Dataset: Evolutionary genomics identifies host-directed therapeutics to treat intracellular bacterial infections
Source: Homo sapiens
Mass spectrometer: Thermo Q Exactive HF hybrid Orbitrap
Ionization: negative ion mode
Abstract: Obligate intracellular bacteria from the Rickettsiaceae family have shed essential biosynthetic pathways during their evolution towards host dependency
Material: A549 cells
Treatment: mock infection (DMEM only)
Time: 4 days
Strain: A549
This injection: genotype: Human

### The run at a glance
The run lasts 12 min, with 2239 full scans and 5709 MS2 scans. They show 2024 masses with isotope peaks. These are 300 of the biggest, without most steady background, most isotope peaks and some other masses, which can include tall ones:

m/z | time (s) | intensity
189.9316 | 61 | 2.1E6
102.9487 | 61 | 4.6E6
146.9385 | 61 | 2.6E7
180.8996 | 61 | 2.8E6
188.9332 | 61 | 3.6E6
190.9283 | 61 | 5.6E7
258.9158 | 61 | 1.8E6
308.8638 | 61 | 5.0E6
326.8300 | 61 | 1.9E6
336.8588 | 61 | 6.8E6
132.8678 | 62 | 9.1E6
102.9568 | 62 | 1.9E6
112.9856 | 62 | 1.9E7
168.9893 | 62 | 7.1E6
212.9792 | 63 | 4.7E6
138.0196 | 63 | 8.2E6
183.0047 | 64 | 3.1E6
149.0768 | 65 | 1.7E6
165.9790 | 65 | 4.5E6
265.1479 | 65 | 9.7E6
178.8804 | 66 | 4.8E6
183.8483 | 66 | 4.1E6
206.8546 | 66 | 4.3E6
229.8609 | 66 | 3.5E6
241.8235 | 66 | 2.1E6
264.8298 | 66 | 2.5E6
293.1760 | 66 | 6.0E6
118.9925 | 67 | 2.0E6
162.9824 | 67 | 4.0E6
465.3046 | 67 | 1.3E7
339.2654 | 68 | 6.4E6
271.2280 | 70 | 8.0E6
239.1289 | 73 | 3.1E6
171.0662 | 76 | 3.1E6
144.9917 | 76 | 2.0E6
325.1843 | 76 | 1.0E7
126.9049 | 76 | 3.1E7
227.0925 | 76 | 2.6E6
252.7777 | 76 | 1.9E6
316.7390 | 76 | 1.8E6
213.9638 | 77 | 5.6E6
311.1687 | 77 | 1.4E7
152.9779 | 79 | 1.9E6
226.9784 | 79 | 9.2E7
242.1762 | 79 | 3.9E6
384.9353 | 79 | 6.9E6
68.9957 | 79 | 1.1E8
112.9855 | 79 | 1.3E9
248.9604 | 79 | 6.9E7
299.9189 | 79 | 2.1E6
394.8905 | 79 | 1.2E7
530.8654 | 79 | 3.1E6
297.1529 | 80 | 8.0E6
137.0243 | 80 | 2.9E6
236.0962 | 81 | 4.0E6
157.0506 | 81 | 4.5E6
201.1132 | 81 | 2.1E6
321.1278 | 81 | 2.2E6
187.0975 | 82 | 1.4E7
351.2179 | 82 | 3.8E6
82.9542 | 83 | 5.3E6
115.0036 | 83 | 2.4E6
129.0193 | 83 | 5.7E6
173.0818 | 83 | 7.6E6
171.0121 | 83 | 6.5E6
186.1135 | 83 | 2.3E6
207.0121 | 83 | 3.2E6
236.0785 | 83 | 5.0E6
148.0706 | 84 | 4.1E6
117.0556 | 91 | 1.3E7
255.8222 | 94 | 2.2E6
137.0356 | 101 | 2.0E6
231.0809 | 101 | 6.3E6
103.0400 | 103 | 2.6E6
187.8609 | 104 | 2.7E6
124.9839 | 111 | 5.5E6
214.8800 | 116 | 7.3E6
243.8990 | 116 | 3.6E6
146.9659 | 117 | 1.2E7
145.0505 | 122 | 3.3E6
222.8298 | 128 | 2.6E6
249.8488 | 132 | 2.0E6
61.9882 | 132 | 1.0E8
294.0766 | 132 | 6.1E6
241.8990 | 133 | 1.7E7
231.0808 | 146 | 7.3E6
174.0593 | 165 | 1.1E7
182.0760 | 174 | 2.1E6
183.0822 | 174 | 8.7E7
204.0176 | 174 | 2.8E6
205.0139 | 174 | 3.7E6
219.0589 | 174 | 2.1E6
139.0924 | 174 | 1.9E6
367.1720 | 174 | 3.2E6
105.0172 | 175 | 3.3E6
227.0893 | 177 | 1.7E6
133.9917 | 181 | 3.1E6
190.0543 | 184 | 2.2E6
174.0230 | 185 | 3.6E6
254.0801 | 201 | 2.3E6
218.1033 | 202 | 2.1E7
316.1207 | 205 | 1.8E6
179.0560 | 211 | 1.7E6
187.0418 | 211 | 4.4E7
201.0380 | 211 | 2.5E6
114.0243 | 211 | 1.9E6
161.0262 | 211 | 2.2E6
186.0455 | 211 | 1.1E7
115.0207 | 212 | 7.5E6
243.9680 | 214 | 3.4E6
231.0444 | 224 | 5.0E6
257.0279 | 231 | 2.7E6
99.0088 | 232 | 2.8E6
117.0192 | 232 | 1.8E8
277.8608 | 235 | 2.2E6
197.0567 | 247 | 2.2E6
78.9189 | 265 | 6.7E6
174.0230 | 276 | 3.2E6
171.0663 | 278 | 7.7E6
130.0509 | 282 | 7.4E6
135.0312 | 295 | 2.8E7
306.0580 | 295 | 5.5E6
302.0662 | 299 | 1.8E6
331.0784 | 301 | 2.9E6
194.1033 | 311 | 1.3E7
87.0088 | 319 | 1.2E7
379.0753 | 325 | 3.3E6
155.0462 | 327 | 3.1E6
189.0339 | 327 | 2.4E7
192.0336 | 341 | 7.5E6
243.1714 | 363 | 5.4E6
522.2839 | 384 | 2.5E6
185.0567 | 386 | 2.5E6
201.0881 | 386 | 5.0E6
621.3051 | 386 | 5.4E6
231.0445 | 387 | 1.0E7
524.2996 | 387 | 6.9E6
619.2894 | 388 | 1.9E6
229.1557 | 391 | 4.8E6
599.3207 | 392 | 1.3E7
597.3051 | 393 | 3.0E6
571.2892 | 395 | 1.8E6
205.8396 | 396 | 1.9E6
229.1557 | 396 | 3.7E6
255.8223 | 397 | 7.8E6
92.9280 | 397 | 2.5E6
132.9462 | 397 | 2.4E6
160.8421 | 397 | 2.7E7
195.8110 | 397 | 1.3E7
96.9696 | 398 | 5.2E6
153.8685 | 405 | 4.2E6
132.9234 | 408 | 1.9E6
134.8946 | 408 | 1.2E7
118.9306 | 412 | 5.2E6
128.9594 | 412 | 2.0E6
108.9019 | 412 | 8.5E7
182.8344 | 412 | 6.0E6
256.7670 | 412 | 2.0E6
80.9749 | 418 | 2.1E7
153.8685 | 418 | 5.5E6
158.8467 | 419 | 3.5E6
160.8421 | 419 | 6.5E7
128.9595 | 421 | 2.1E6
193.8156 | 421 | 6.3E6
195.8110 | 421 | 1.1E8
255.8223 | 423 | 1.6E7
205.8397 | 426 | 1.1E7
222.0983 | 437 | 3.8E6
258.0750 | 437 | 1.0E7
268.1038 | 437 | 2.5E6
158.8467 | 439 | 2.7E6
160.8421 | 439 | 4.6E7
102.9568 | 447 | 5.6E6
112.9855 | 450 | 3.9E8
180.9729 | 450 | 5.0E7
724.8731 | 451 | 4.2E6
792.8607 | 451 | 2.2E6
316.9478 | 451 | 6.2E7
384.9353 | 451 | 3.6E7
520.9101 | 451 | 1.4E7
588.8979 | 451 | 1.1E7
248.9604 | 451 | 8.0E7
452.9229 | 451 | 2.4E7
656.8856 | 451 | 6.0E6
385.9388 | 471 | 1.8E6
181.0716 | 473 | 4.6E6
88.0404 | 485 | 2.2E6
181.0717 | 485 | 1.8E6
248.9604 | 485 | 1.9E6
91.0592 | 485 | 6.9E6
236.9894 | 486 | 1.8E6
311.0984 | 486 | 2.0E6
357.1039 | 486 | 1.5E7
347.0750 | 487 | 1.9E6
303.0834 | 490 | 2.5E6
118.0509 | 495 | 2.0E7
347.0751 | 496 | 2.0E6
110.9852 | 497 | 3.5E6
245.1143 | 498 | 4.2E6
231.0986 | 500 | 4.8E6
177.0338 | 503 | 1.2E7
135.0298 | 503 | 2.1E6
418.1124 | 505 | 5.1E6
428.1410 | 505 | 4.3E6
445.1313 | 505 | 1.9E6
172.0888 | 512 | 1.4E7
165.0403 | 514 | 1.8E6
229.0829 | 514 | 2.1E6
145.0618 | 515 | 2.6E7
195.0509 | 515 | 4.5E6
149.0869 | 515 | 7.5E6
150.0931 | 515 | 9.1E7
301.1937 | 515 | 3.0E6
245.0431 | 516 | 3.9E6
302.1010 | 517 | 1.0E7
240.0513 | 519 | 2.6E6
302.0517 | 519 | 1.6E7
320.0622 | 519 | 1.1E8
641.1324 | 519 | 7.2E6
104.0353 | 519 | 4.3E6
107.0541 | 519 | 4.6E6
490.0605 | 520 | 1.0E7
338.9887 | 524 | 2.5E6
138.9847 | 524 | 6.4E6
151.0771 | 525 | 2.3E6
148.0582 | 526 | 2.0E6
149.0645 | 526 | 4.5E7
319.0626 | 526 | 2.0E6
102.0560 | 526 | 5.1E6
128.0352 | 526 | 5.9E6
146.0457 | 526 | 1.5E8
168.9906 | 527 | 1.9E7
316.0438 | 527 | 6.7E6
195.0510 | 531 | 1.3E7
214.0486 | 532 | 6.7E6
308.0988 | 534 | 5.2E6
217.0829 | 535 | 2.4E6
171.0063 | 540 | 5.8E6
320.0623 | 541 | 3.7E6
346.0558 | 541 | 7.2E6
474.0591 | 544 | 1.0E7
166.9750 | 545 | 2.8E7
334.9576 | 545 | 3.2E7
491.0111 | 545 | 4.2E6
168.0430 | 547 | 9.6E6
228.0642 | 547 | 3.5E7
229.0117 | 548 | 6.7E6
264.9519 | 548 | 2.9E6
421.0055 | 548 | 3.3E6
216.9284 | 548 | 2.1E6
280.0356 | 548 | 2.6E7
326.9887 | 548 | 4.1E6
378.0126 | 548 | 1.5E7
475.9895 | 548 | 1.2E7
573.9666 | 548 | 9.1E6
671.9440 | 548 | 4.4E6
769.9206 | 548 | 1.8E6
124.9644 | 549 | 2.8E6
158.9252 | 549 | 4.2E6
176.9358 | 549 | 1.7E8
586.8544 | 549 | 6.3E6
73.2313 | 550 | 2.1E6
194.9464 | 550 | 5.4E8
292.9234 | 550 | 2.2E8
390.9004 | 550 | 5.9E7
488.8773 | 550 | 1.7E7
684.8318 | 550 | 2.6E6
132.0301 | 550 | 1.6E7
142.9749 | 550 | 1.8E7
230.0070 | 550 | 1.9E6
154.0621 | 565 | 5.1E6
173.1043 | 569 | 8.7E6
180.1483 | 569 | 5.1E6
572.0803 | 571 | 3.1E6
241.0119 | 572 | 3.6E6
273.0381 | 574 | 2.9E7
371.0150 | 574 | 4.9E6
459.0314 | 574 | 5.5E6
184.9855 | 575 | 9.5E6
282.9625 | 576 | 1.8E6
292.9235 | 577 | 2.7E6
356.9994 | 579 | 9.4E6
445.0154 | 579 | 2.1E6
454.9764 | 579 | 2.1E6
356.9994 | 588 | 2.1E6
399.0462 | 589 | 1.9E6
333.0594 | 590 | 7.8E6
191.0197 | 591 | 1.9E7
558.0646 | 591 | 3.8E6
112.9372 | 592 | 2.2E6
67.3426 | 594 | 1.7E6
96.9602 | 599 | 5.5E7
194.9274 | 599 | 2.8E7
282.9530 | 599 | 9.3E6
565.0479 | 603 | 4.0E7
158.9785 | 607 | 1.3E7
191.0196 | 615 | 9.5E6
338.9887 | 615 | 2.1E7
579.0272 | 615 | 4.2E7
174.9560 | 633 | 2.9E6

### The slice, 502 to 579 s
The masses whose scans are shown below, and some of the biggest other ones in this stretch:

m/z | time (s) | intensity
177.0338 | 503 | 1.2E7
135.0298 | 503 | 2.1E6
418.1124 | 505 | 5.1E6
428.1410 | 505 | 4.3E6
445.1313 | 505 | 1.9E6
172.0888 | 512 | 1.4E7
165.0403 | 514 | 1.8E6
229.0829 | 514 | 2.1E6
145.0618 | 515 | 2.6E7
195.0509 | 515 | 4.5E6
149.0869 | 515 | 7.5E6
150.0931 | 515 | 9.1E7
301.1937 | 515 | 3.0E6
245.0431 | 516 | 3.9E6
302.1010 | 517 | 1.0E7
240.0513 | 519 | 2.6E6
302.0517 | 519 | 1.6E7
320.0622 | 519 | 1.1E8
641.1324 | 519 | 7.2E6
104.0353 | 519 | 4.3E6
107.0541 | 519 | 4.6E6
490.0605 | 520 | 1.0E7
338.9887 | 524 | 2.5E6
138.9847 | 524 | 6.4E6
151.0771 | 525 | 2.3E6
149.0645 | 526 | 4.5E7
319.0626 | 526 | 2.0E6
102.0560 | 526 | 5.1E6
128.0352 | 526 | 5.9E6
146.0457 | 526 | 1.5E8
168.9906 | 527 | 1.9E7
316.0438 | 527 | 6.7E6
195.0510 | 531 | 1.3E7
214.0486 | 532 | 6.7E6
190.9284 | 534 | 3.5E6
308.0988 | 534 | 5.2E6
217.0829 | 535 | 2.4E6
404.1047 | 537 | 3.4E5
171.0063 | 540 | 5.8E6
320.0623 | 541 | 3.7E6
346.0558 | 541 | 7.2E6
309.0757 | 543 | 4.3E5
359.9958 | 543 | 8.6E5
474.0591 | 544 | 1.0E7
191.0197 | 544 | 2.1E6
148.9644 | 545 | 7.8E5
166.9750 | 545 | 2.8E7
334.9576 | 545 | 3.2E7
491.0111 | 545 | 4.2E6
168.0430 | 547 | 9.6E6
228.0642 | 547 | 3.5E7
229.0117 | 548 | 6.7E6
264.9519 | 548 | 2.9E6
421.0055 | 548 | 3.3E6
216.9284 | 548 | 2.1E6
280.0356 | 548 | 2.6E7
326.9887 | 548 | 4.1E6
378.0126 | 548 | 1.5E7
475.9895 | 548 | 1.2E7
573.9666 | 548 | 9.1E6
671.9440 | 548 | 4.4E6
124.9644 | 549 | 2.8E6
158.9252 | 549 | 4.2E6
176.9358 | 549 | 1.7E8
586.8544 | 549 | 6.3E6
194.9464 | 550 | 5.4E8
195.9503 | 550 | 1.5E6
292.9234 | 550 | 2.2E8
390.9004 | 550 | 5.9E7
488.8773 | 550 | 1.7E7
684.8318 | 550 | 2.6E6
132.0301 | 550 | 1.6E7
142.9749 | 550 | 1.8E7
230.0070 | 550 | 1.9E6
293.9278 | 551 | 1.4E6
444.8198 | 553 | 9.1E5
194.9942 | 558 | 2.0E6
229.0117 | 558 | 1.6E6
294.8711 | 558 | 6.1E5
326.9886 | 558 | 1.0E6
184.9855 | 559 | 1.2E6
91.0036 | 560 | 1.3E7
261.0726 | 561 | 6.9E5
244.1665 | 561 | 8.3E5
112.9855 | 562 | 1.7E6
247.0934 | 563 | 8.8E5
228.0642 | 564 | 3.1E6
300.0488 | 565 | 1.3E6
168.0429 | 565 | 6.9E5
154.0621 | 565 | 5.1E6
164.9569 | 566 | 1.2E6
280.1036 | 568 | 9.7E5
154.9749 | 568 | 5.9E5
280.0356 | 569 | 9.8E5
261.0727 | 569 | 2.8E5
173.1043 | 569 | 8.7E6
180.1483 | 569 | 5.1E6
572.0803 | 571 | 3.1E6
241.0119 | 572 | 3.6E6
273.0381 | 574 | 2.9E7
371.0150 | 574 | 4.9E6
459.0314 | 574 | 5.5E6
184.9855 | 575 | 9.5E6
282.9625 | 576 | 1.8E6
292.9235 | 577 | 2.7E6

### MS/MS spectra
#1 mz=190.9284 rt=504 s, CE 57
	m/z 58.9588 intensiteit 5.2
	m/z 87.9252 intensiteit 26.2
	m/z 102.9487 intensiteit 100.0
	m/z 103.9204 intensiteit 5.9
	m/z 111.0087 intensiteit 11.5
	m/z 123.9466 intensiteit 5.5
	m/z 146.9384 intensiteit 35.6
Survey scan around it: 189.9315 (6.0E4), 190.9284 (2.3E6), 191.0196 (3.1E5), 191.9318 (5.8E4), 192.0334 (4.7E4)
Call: Likely inorganic or metal-containing ion.

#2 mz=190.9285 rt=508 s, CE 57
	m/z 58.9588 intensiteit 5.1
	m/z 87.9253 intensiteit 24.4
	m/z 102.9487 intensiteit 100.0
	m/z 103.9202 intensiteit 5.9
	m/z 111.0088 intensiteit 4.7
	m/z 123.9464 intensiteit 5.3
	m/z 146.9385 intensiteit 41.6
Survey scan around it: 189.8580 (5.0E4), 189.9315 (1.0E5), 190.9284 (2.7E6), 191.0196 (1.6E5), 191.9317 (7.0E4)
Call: Likely inorganic or metal-containing ion.

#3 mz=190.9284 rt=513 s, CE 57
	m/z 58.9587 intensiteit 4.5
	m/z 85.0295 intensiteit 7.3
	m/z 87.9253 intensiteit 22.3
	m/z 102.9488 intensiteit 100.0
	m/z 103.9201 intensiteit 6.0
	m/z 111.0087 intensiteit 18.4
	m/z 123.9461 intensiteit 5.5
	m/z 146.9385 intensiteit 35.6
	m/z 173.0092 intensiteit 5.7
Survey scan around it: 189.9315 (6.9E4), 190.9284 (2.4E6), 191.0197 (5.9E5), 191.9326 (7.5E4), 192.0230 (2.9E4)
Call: Likely inorganic or metal-containing ion.

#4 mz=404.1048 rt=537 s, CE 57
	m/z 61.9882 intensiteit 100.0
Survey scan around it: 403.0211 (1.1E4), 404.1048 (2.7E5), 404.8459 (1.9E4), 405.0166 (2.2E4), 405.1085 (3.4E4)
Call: Best ion formula, uncertain: C12H22NO14-. A better scan would help confirm this.

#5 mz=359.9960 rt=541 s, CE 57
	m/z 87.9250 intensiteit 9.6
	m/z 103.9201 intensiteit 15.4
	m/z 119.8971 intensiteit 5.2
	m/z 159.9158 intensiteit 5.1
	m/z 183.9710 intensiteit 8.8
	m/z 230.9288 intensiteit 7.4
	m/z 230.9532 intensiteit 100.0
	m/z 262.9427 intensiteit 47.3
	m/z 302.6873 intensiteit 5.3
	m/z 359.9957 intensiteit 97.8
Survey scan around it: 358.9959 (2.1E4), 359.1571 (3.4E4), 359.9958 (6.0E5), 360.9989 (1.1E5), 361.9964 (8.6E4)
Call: Likely inorganic or metal-containing ion.

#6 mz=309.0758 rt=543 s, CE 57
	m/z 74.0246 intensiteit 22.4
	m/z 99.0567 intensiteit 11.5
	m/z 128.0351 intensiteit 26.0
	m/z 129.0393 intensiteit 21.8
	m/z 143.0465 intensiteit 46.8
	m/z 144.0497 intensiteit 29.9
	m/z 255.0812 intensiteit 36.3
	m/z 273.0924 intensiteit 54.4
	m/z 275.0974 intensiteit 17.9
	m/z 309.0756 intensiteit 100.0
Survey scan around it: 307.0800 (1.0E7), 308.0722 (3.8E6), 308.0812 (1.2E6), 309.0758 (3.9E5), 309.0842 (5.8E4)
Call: Unknown.

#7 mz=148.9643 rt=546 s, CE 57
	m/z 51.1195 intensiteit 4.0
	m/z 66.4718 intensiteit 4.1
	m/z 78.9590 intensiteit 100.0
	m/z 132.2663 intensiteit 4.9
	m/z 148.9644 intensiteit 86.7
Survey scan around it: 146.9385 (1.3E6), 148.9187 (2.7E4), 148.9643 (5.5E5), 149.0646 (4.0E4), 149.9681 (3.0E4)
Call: C3H2O5P-; most likely C3H3O5P as [M-H]-. No structure assigned.
Annotated peaks:
- 78.9590: O3P- (loss of C3H2O2)
- 148.9644: C3H2O5P- (precursor)
Candidates for C3H3O5P [M-H]-, with the chance of each:
- 2-oxo-3-phosphopropanoic acid, O=C(O)C(=O)CP(=O)=O, p=0.13
- 3-phosphonoprop-2-ynoic acid, O=C(O)C#CP(=O)(O)O, p=0.08
- C#CC(=O)OP(=O)(O)O (in silico), p=0.07
- CC(=O)C12OP(=O)(O1)O2, p=0.05
- not listed, p=0.67

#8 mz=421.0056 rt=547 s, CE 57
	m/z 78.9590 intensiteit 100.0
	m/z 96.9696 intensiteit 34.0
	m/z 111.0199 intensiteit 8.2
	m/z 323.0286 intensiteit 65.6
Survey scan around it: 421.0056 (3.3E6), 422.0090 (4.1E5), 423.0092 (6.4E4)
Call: Mass differences fit H3PO4 to 323.0286. Candidate ion formulas, none certain: C9H15N2O13P2- 0.67; C14H9F3N2O8P- 0.27. Top candidate: [M-H]- of C9H16N2O13P2. Under C9H15N2O13P2-: fragment formulas: 323.0286 C9H12N2O9P-, 111.0199 C4H3N2O2-, 96.9696 H2O4P-, 78.9590 O3P-.

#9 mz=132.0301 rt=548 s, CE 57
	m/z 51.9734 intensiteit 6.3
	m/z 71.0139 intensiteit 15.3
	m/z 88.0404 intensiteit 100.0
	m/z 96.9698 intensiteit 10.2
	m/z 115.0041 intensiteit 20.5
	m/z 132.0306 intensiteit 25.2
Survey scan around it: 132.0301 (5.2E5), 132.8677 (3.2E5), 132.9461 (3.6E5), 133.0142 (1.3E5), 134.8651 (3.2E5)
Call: [M-H]- of C4H7NO4: Aspartic acid, NC(CC(=O)O)C(=O)O. Class: Carboxylic acids and derivatives.
Annotated peaks:
- 71.0139: C3H3O2- (loss of CH3NO2)
- 88.0404: C3H6NO2- (loss of CO2)
- 115.0041: C4H3O4- (loss of NH3)
- 132.0306: C4H6NO4- (precursor)
Candidates for C4H7NO4 [M-H]-, with the chance of each:
- Aspartic acid, NC(CC(=O)O)C(=O)O, p=0.96
- not listed, p=0.04

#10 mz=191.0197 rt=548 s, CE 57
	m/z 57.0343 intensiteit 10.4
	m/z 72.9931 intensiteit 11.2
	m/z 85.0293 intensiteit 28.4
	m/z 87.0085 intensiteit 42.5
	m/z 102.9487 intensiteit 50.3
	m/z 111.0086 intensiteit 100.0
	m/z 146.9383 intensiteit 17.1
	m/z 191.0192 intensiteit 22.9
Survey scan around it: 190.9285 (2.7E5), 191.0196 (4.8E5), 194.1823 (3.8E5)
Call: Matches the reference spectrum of Citric acid. Formula C6H8O7, ion [M-H]-, structure C(=O)(O)CC(O)(CC(=O)O)C(=O)O. Compound class: Organic acids and derivatives / Carboxylic acids and derivatives.
Annotated peaks:
- 57.0343: C3H5O-
- 85.0293: C4H5O2-
- 87.0085: C3H3O3-
- 111.0086: C5H3O3- (loss of CH4O4)
- 191.0192: C6H7O7- (precursor)

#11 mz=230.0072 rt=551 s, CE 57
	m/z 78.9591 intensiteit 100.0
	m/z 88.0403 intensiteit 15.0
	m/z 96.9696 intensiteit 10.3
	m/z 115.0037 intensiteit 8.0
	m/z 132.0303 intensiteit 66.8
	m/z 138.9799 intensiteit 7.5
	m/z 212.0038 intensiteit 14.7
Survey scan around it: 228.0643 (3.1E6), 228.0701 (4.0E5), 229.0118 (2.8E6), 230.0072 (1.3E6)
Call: C4H9NO8P-; most likely C4H10NO8P as [M-H]-. No structure assigned.
Annotated peaks:
- 78.9591: O3P-
- 88.0403: C3H6NO2-
- 96.9696: H2O4P-
- 115.0037: C4H3O4-
- 132.0303: C4H6NO4- (loss of H3PO4)
- 138.9799: C2H4O5P- (loss of C2H5NO3)
Candidates for C4H10NO8P [M-H]-, with the chance of each:
- 2-amino-3,4-dihydroxy-4-phosphonooxybutanoic acid, NC(C(=O)O)C(O)C(O)OP(=O)(O)O, p=0.17
- O=C(O)C(NO)C(O)COP(=O)(O)O (in silico), p=0.04
- NC(CC(O)(O)OP(=O)(O)O)C(=O)O (in silico), p=0.03
- not listed, p=0.76

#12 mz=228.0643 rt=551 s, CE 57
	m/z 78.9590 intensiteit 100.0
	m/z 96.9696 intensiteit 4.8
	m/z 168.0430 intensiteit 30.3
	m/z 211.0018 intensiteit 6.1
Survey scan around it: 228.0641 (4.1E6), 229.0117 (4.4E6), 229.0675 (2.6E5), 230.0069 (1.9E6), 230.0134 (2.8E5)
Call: Ion formula C6H15NO6P-; adduct and structure open.
Annotated peaks:
- 78.9590: O3P-
- 96.9696: H2O4P-
- 168.0430: C4H11NO4P- (loss of C2H4O2)

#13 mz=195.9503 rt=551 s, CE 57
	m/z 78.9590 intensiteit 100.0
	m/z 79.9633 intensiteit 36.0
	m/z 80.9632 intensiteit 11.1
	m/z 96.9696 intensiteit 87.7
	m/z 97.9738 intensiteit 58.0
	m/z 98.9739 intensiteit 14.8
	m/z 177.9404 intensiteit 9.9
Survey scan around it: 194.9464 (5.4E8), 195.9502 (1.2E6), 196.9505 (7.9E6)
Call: Likely inorganic or metal-containing ion.

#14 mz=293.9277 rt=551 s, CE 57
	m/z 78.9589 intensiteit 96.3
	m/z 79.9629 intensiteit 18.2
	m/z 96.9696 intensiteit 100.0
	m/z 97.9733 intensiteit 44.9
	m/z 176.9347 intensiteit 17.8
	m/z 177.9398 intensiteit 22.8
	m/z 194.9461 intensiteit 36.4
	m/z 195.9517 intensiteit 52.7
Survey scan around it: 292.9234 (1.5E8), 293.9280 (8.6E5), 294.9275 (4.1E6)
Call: Likely inorganic or metal-containing ion.

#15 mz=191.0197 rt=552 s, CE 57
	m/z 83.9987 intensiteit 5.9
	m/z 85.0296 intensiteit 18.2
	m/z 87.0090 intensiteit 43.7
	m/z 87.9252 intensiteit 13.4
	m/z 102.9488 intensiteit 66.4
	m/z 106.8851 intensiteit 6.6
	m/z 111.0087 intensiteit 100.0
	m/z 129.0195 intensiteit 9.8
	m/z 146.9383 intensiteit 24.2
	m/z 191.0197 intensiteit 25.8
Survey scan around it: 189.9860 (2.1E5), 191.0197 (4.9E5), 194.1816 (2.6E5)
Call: Putatively Citric acid (C6H8O7, [M-H]-): O=C(O)CC(O)(CC(=O)O)C(=O)O.
Annotated peaks:
- 85.0296: C4H5O2-
- 87.0090: C3H3O3-
- 111.0087: C5H3O3- (loss of CH4O4)
- 129.0195: C5H5O4- (loss of CH2O3)
- 191.0197: C6H7O7- (precursor)

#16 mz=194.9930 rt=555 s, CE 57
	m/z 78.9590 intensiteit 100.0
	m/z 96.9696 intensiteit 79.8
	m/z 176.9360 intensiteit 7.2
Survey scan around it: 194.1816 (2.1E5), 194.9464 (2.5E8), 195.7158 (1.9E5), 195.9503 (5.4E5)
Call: Likely inorganic or metal-containing ion. The spectrum may be mixed.

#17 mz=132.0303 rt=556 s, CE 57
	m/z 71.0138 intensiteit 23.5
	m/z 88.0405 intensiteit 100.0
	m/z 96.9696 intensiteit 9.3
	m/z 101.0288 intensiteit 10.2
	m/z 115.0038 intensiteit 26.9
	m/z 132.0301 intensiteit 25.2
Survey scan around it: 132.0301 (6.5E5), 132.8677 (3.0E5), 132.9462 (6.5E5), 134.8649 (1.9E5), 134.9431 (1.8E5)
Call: Ion formula C4H6NO4-; adduct and structure open. Class: Carboxylic acids and derivatives.
Annotated peaks:
- 71.0138: C3H3O2- (loss of CH3NO2)
- 88.0405: C3H6NO2- (loss of CO2)
- 115.0038: C4H3O4- (loss of NH3)
- 132.0301: C4H6NO4- (precursor)

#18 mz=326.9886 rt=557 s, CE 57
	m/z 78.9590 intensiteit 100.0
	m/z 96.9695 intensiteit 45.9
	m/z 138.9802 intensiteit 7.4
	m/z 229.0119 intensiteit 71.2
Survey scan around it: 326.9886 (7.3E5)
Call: Ion formula C5H13O12P2-; adduct and structure open.
Annotated peaks:
- 78.9590: O3P-
- 96.9695: H2O4P-
- 138.9802: C2H4O5P-
- 229.0119: C5H10O8P- (loss of H3PO4)

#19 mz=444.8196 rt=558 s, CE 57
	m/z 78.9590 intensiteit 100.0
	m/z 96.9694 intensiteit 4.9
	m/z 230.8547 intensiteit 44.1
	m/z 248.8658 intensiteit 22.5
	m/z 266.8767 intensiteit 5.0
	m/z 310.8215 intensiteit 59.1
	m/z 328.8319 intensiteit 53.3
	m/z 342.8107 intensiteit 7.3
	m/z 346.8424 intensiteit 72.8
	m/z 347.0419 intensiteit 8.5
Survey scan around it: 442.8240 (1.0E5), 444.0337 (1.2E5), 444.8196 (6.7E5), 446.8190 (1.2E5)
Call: Likely inorganic or metal-containing ion.

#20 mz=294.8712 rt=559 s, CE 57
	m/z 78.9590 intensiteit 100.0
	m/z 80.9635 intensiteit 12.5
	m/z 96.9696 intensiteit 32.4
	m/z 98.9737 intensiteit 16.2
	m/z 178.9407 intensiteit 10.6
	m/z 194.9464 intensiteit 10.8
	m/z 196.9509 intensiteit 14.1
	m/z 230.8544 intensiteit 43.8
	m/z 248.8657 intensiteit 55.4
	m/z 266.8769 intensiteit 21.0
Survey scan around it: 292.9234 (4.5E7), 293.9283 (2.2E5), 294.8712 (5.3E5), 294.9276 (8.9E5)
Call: Likely inorganic or metal-containing ion. The spectrum may be mixed.

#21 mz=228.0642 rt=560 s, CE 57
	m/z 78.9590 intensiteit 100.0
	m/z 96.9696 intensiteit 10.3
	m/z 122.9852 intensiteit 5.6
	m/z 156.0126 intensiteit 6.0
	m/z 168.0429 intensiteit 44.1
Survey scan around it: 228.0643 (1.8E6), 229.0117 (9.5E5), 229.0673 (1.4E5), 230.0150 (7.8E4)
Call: Ion formula C6H15NO6P-; adduct and structure open.
Annotated peaks:
- 78.9590: O3P-
- 96.9696: H2O4P-
- 122.9852: C2H4O4P-
- 168.0429: C4H11NO4P- (loss of C2H4O2)

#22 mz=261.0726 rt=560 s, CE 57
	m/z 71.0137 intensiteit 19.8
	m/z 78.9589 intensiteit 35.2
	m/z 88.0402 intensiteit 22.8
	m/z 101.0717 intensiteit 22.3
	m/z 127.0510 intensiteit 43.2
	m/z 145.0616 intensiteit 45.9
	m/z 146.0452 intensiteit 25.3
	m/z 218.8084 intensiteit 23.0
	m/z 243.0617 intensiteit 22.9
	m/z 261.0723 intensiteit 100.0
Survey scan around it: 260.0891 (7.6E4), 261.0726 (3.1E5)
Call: Tentatively NC(CCC(=O)O)C(=O)NC(CC(=O)O)C(=O)O or a related isomer (C9H14N2O7, [M-H]-). Class: Carboxylic acids and derivatives.
Annotated peaks:
- 71.0137: C3H3O2-
- 88.0402: C3H6NO2-
- 101.0717: C4H9N2O-
- 127.0510: C5H7N2O2-
- 145.0616: C5H9N2O3-
- 146.0452: C5H8NO4-
- 243.0617: C9H11N2O6- (loss of H2O)
- 261.0723: C9H13N2O7- (precursor)

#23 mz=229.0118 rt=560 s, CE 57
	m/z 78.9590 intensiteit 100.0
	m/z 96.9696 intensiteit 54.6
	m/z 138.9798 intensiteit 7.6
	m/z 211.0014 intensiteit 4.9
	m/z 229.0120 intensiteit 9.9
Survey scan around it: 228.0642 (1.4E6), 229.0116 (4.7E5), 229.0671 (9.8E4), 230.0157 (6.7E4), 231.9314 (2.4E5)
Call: Appears at about the same time as scan 18, whose fragments include this mass, so it may be a piece formed before the scan. From this scan alone: Ion formula C5H10O8P-; adduct and structure open.
Annotated peaks:
- 78.9590: O3P-
- 96.9696: H2O4P-
- 138.9798: C2H4O5P- (loss of C3H6O3)
- 211.0014: C5H8O7P- (loss of H2O)
- 229.0120: C5H10O8P- (precursor)

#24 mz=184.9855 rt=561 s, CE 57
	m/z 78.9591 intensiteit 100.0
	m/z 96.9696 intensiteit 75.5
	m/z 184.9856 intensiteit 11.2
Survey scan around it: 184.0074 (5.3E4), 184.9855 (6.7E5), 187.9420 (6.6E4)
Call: C3H6O7P-; most likely C3H7O7P as [M-H]-. No structure assigned.
Annotated peaks:
- 78.9591: O3P-
- 96.9696: H2O4P- (loss of C3H4O3)
- 184.9856: C3H6O7P- (precursor)

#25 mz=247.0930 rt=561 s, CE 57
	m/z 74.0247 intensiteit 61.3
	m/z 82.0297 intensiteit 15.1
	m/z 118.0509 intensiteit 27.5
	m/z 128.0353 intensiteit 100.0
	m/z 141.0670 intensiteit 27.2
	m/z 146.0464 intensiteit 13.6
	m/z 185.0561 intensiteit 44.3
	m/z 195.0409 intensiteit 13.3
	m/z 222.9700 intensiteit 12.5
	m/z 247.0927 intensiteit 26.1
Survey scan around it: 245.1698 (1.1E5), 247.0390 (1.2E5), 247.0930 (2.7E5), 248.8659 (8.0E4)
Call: Ion formula C9H15N2O6-; adduct and structure open.
Annotated peaks:
- 74.0247: C2H4NO2-
- 82.0297: C4H4NO-
- 118.0509: C4H8NO3-
- 128.0353: C5H6NO3-
- 141.0670: C6H9N2O2-
- 146.0464: C5H8NO4-
- 185.0561: C7H9N2O4- (loss of C2H6O2)
- 195.0409: C8H7N2O4-
- 247.0927: C9H15N2O6- (precursor)

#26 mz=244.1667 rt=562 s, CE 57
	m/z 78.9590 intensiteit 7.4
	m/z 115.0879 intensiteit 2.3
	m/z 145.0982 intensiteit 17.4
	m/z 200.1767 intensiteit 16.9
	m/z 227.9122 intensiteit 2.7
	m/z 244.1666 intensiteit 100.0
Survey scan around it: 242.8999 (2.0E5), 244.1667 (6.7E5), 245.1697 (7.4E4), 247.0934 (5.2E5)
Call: Tentatively Valyllysine, CC(C)C(N)C(=O)NC(CCCCN)C(=O)O or a related isomer (C11H23N3O3, [M-H]-).
Annotated peaks:
- 115.0879: C5H11N2O-
- 145.0982: C6H13N2O2- (loss of C5H9NO)
- 200.1767: C10H22N3O- (loss of CO2)
- 244.1666: C11H22N3O3- (precursor)

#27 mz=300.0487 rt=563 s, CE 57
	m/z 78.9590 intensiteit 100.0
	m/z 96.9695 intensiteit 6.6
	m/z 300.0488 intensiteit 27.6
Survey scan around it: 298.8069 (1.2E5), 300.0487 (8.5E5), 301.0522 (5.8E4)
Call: [M-H]- of C8H16NO9P; best candidate, uncertain: N-Acetyl-D-Glucosamine 6-Phosphate, CC(=O)NC1C(O)OC(COP(=O)(O)O)C(O)C1O. Class: Organooxygen compounds.
Annotated peaks:
- 78.9590: O3P-
- 96.9695: H2O4P-
- 300.0488: C8H15NO9P- (precursor)
Candidates for C8H16NO9P [M-H]-, with the chance of each:
- N-Acetyl-D-Glucosamine 6-Phosphate, CC(=O)NC1C(O)OC(COP(=O)(O)O)C(O)C1O, p=0.60
- CC(=O)NC(C=O)C(O)C(O)C(O)COP(=O)(O)O, p=0.07
- not listed, p=0.33

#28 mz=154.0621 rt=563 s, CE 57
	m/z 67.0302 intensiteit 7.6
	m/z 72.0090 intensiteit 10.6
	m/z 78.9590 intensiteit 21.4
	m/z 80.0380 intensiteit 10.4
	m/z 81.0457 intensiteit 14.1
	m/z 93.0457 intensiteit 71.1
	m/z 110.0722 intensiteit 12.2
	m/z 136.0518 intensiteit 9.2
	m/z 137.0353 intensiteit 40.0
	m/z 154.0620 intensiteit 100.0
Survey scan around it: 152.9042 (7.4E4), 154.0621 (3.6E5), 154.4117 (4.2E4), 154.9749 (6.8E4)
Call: Neutral formula C6H9N3O2 ([M-H]-); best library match histidine, SMILES C(c1c[nH]cn1)C(N)C(=O)O. Belongs to Carboxylic acids and derivatives.
Annotated peaks:
- 67.0302: C3H3N2- (loss of C3H5NO2)
- 72.0090: C2H2NO2- (loss of C4H6N2)
- 80.0380: C4H4N2-•
- 81.0457: C4H5N2- (loss of C2H3NO2)
- 93.0457: C5H5N2- (loss of CH3NO2)
- 110.0722: C5H8N3- (loss of CO2)
- 136.0518: C6H6N3O- (loss of H2O)
- 137.0353: C6H5N2O2- (loss of NH3)
- 154.0620: C6H8N3O2- (precursor)

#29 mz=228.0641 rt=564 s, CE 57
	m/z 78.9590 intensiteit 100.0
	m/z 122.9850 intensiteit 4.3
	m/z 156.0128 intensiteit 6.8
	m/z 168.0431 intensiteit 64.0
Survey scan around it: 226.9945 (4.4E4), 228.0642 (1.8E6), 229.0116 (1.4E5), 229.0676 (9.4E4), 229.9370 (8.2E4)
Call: Ion formula C6H15NO6P-; adduct and structure open.
Annotated peaks:
- 78.9590: O3P-
- 122.9850: C2H4O4P-
- 168.0431: C4H11NO4P- (loss of C2H4O2)

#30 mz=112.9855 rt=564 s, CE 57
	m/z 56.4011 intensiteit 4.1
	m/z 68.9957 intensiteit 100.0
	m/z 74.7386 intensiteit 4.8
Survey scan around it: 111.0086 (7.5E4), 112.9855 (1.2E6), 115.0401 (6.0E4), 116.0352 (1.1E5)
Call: C2F3O2-; most likely C2HF3O2 as [M-H]-. No structure assigned. Class: Carboxylic acids and derivatives. A better scan would help confirm this.
Annotated peaks:
- 68.9957: CF3- (loss of CO2)
Candidates for C2HF3O2 [M-H]-, with the chance of each:
- Trifluoroacetic acid, O=C(O)C(F)(F)F, p=0.47
- 2,2-difluoro-2-hydroxyacetyl fluoride, O=C(F)C(O)(F)F, p=0.09
- difluoromethyl carbonofluoridate, O=C(F)OC(F)F, p=0.04
- not listed, p=0.40

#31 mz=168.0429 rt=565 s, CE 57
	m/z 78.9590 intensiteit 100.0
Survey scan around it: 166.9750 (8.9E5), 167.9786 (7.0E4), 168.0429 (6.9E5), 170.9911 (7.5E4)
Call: C4H11NO4P-; most likely C4H12NO4P as [M-H]-. No structure assigned. Class: Organic phosphoric acids and derivatives.
Annotated peaks:
- 78.9590: O3P- (loss of C4H11NO)
Candidates for C4H12NO4P [M-H]-, with the chance of each:
- Demanyl phosphate, CN(C)CCOP(=O)(O)O, p=0.46
- 2-(ethylamino)ethyl dihydrogen phosphate, CCNCCOP(=O)(O)O, p=0.09
- (2-amino-2-methylpropyl) dihydrogen phosphate, CC(C)(N)COP(=O)(O)O, p=0.03
- not listed, p=0.42

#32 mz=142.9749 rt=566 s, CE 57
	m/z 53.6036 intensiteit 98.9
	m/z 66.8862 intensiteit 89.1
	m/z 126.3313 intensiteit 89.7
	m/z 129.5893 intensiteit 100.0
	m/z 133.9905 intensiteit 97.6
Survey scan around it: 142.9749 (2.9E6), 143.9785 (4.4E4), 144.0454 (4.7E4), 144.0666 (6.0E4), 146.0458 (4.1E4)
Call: Best ion formula, uncertain: CH4O6P-. Another ion of the same compound would help confirm this. Much of the strong signal is not assigned to this ion.

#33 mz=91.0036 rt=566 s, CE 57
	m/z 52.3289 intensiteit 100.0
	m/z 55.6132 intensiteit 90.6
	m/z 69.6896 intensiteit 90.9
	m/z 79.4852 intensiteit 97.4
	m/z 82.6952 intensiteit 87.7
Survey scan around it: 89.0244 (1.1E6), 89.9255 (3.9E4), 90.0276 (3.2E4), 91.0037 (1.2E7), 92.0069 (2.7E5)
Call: Best ion formula, uncertain: C2H3O4-. A better scan would help confirm this. Much of the strong signal is not assigned to this ion.

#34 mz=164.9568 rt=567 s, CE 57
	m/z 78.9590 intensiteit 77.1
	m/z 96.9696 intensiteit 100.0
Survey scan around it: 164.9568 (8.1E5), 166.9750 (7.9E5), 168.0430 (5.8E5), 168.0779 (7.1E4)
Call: Likely inorganic or metal-containing ion. A better scan would help confirm this.

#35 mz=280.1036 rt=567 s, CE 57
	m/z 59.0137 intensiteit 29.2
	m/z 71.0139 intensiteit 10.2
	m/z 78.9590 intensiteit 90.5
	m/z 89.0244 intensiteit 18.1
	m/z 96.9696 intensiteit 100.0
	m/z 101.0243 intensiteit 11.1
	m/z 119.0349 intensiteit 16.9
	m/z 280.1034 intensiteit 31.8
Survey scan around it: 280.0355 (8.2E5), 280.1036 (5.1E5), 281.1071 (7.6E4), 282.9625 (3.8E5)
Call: Unknown. The spectrum may be mixed.

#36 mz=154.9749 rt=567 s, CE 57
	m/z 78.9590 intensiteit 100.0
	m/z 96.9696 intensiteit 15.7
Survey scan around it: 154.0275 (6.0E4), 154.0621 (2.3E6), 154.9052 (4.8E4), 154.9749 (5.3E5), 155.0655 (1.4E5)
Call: [M-H]- of C2H5O6P, probably 2-Phosphoglycolic Acid, O=C(O)COP(=O)(O)O. Class: Organic phosphoric acids and derivatives.
Annotated peaks:
- 78.9590: O3P- metaphosphate
- 96.9696: H2O4P- dihydrogen phosphate
Candidates for C2H5O6P [M-H]-, with the chance of each:
- 2-Phosphoglycolic Acid, O=C(O)COP(=O)(O)O, p=0.77
- not listed, p=0.23

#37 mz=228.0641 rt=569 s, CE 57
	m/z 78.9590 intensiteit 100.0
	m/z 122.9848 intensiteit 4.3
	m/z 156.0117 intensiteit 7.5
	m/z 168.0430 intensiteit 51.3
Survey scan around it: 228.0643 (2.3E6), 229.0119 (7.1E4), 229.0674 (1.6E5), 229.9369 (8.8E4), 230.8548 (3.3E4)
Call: Ion formula C6H15NO6P-; adduct and structure open.
Annotated peaks:
- 78.9590: O3P-
- 122.9848: C2H4O4P-
- 168.0430: C4H11NO4P- (loss of C2H4O2)

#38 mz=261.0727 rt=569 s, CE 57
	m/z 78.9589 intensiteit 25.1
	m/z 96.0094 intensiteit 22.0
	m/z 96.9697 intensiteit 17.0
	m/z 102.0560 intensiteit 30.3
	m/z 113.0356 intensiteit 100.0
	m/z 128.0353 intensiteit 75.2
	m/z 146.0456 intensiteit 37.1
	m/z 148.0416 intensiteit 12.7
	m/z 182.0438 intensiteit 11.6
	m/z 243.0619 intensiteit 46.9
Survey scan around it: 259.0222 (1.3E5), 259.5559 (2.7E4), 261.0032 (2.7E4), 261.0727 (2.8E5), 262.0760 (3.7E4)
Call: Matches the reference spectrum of Asp-Glu. Formula C9H14N2O7, ion [M-H]-, structure NC(CC(=O)O)C(=O)NC(CCC(=O)O)C(=O)O.
Annotated peaks:
- 96.0094: C4H2NO2-
- 102.0560: C4H8NO2-
- 113.0356: C4H5N2O2-
- 128.0353: C5H6NO3-
- 146.0456: C5H8NO4-
- 243.0619: C9H11N2O6- (loss of H2O)

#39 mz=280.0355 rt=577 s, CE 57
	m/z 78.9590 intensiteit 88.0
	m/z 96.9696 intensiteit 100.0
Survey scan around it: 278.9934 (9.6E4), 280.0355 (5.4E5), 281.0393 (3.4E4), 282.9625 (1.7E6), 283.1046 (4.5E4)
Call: Level 4: C5H16NO8P2-.
Annotated peaks:
- 78.9590: O3P-
- 96.9696: H2O4P-

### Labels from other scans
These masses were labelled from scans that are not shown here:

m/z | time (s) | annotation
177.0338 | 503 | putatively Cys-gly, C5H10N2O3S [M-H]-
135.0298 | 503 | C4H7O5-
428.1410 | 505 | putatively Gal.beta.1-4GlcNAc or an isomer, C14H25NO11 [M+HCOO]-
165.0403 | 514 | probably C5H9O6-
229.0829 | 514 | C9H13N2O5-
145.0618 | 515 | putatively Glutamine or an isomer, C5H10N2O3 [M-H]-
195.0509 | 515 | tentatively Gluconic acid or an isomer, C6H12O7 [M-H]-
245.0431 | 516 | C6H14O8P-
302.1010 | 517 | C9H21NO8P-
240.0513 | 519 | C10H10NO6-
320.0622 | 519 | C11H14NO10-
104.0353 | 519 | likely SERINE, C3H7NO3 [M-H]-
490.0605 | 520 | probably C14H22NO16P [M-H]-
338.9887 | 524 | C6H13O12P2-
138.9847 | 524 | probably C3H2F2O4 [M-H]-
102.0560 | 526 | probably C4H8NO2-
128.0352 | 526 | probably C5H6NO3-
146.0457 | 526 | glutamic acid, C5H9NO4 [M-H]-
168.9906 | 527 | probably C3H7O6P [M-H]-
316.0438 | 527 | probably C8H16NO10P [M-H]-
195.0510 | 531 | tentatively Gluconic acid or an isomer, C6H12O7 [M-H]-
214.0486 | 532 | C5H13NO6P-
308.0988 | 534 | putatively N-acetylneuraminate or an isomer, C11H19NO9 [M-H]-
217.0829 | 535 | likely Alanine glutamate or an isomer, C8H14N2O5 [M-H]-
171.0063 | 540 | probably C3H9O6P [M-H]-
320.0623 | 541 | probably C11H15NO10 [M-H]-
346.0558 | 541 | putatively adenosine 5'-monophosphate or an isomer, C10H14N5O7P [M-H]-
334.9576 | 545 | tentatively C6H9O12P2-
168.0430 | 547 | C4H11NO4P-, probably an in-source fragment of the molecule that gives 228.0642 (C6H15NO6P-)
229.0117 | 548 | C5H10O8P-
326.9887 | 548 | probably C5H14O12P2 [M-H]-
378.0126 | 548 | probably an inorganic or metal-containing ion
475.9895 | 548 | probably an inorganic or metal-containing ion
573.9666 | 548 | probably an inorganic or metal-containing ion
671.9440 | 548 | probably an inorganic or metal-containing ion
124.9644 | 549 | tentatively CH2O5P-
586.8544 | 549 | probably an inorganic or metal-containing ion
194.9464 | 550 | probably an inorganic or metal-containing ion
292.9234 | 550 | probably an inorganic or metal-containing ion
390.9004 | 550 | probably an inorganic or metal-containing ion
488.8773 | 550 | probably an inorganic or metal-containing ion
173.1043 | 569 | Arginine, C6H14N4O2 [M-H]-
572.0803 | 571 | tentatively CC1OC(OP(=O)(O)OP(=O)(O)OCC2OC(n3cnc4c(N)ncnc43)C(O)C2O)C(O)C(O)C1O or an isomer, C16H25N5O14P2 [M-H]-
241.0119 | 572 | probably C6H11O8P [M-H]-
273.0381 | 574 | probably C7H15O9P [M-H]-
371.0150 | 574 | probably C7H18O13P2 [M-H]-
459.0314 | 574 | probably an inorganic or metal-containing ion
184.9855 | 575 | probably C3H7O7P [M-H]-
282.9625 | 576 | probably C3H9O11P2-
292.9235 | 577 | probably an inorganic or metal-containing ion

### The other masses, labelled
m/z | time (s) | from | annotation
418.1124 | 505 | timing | probably [M+Cl]- of the molecule that gives 428.1410 (putatively Gal.beta.1-4GlcNAc or an isomer)
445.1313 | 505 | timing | probably [M+NO3]- of the molecule that gives 428.1410 (putatively Gal.beta.1-4GlcNAc or an isomer)
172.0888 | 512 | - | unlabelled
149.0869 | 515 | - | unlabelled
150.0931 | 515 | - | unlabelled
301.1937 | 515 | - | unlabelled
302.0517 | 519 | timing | probably [M-H-H2O]- of the molecule that gives 320.0622 (C11H15NO10)
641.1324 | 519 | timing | probably [2M-H]- of the molecule that gives 320.0622 (C11H15NO10)
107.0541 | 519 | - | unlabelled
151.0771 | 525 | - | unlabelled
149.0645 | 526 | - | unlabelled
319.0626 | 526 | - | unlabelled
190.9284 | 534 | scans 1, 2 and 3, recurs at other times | probably an inorganic or metal-containing ion (perhaps background, or a peak's tail)
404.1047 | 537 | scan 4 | tentatively C12H22NO14-
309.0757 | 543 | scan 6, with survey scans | probably an isotope peak of 306.0765
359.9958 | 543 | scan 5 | probably an inorganic or metal-containing ion
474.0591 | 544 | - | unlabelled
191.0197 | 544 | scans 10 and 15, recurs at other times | putatively Citric acid, C6H8O7 [M-H]- (perhaps background, or a peak's tail)
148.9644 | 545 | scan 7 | probably C3H3O5P [M-H]-
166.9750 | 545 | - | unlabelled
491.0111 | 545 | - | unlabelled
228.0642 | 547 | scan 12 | C6H15NO6P-
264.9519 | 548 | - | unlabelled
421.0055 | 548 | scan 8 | unlabelled
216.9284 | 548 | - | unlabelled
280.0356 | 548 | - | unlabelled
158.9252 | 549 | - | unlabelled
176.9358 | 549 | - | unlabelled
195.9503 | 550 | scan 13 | probably an inorganic or metal-containing ion
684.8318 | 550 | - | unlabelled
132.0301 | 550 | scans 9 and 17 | Aspartic acid, C4H7NO4 [M-H]-
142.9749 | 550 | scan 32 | tentatively CH4O6P- (the spectrum may be mixed)
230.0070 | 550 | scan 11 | probably C4H10NO8P [M-H]-
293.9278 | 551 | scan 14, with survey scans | probably an isotope peak of 292.9234
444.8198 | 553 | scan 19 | probably an inorganic or metal-containing ion
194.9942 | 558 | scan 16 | probably an inorganic or metal-containing ion
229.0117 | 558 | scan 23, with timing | C5H10O8P-, probably an in-source fragment of the molecule that gives 326.9886 (C5H13O12P2-)
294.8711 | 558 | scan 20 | probably an inorganic or metal-containing ion
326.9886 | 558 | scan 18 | C5H13O12P2-
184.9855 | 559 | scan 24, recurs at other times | probably C3H7O7P [M-H]- (perhaps background, or a peak's tail)
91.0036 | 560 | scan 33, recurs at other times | tentatively C2H3O4- (the spectrum may be mixed) (perhaps background, or a peak's tail)
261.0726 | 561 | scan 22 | tentatively NC(CCC(=O)O)C(=O)NC(CC(=O)O)C(=O)O or an isomer, C9H14N2O7 [M-H]-
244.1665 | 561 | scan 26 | tentatively Valyllysine or an isomer, C11H23N3O3 [M-H]-
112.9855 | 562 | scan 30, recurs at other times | probably C2HF3O2 [M-H]- (perhaps background, or a peak's tail)
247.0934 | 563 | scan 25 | C9H15N2O6-
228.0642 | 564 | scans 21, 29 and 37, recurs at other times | C6H15NO6P- (perhaps background, or a peak's tail)
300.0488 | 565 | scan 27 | tentatively N-Acetyl-D-Glucosamine 6-Phosphate, C8H16NO9P [M-H]-
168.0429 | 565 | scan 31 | probably C4H12NO4P [M-H]-
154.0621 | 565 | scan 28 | putatively histidine, C6H9N3O2 [M-H]-
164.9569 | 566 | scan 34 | probably an inorganic or metal-containing ion
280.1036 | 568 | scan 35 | unlabelled
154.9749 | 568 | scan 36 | likely 2-Phosphoglycolic Acid, C2H5O6P [M-H]-
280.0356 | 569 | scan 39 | C5H16NO8P2-
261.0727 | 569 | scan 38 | putatively Asp-Glu, C9H14N2O7 [M-H]-
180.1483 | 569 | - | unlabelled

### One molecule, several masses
- At 505 s, 3 masses probably come from one molecule, putatively Gal.beta.1-4GlcNAc or an isomer (C14H25NO11): 428.1410 [M+HCOO]-, 418.1124 [M+Cl]- and 445.1313 [M+NO3]-.
- At 519 s, 3 masses probably come from one molecule, C11H15NO10: 320.0622 [M-H]-, 302.0517 [M-H-H2O]- and 641.1324 [2M-H]-.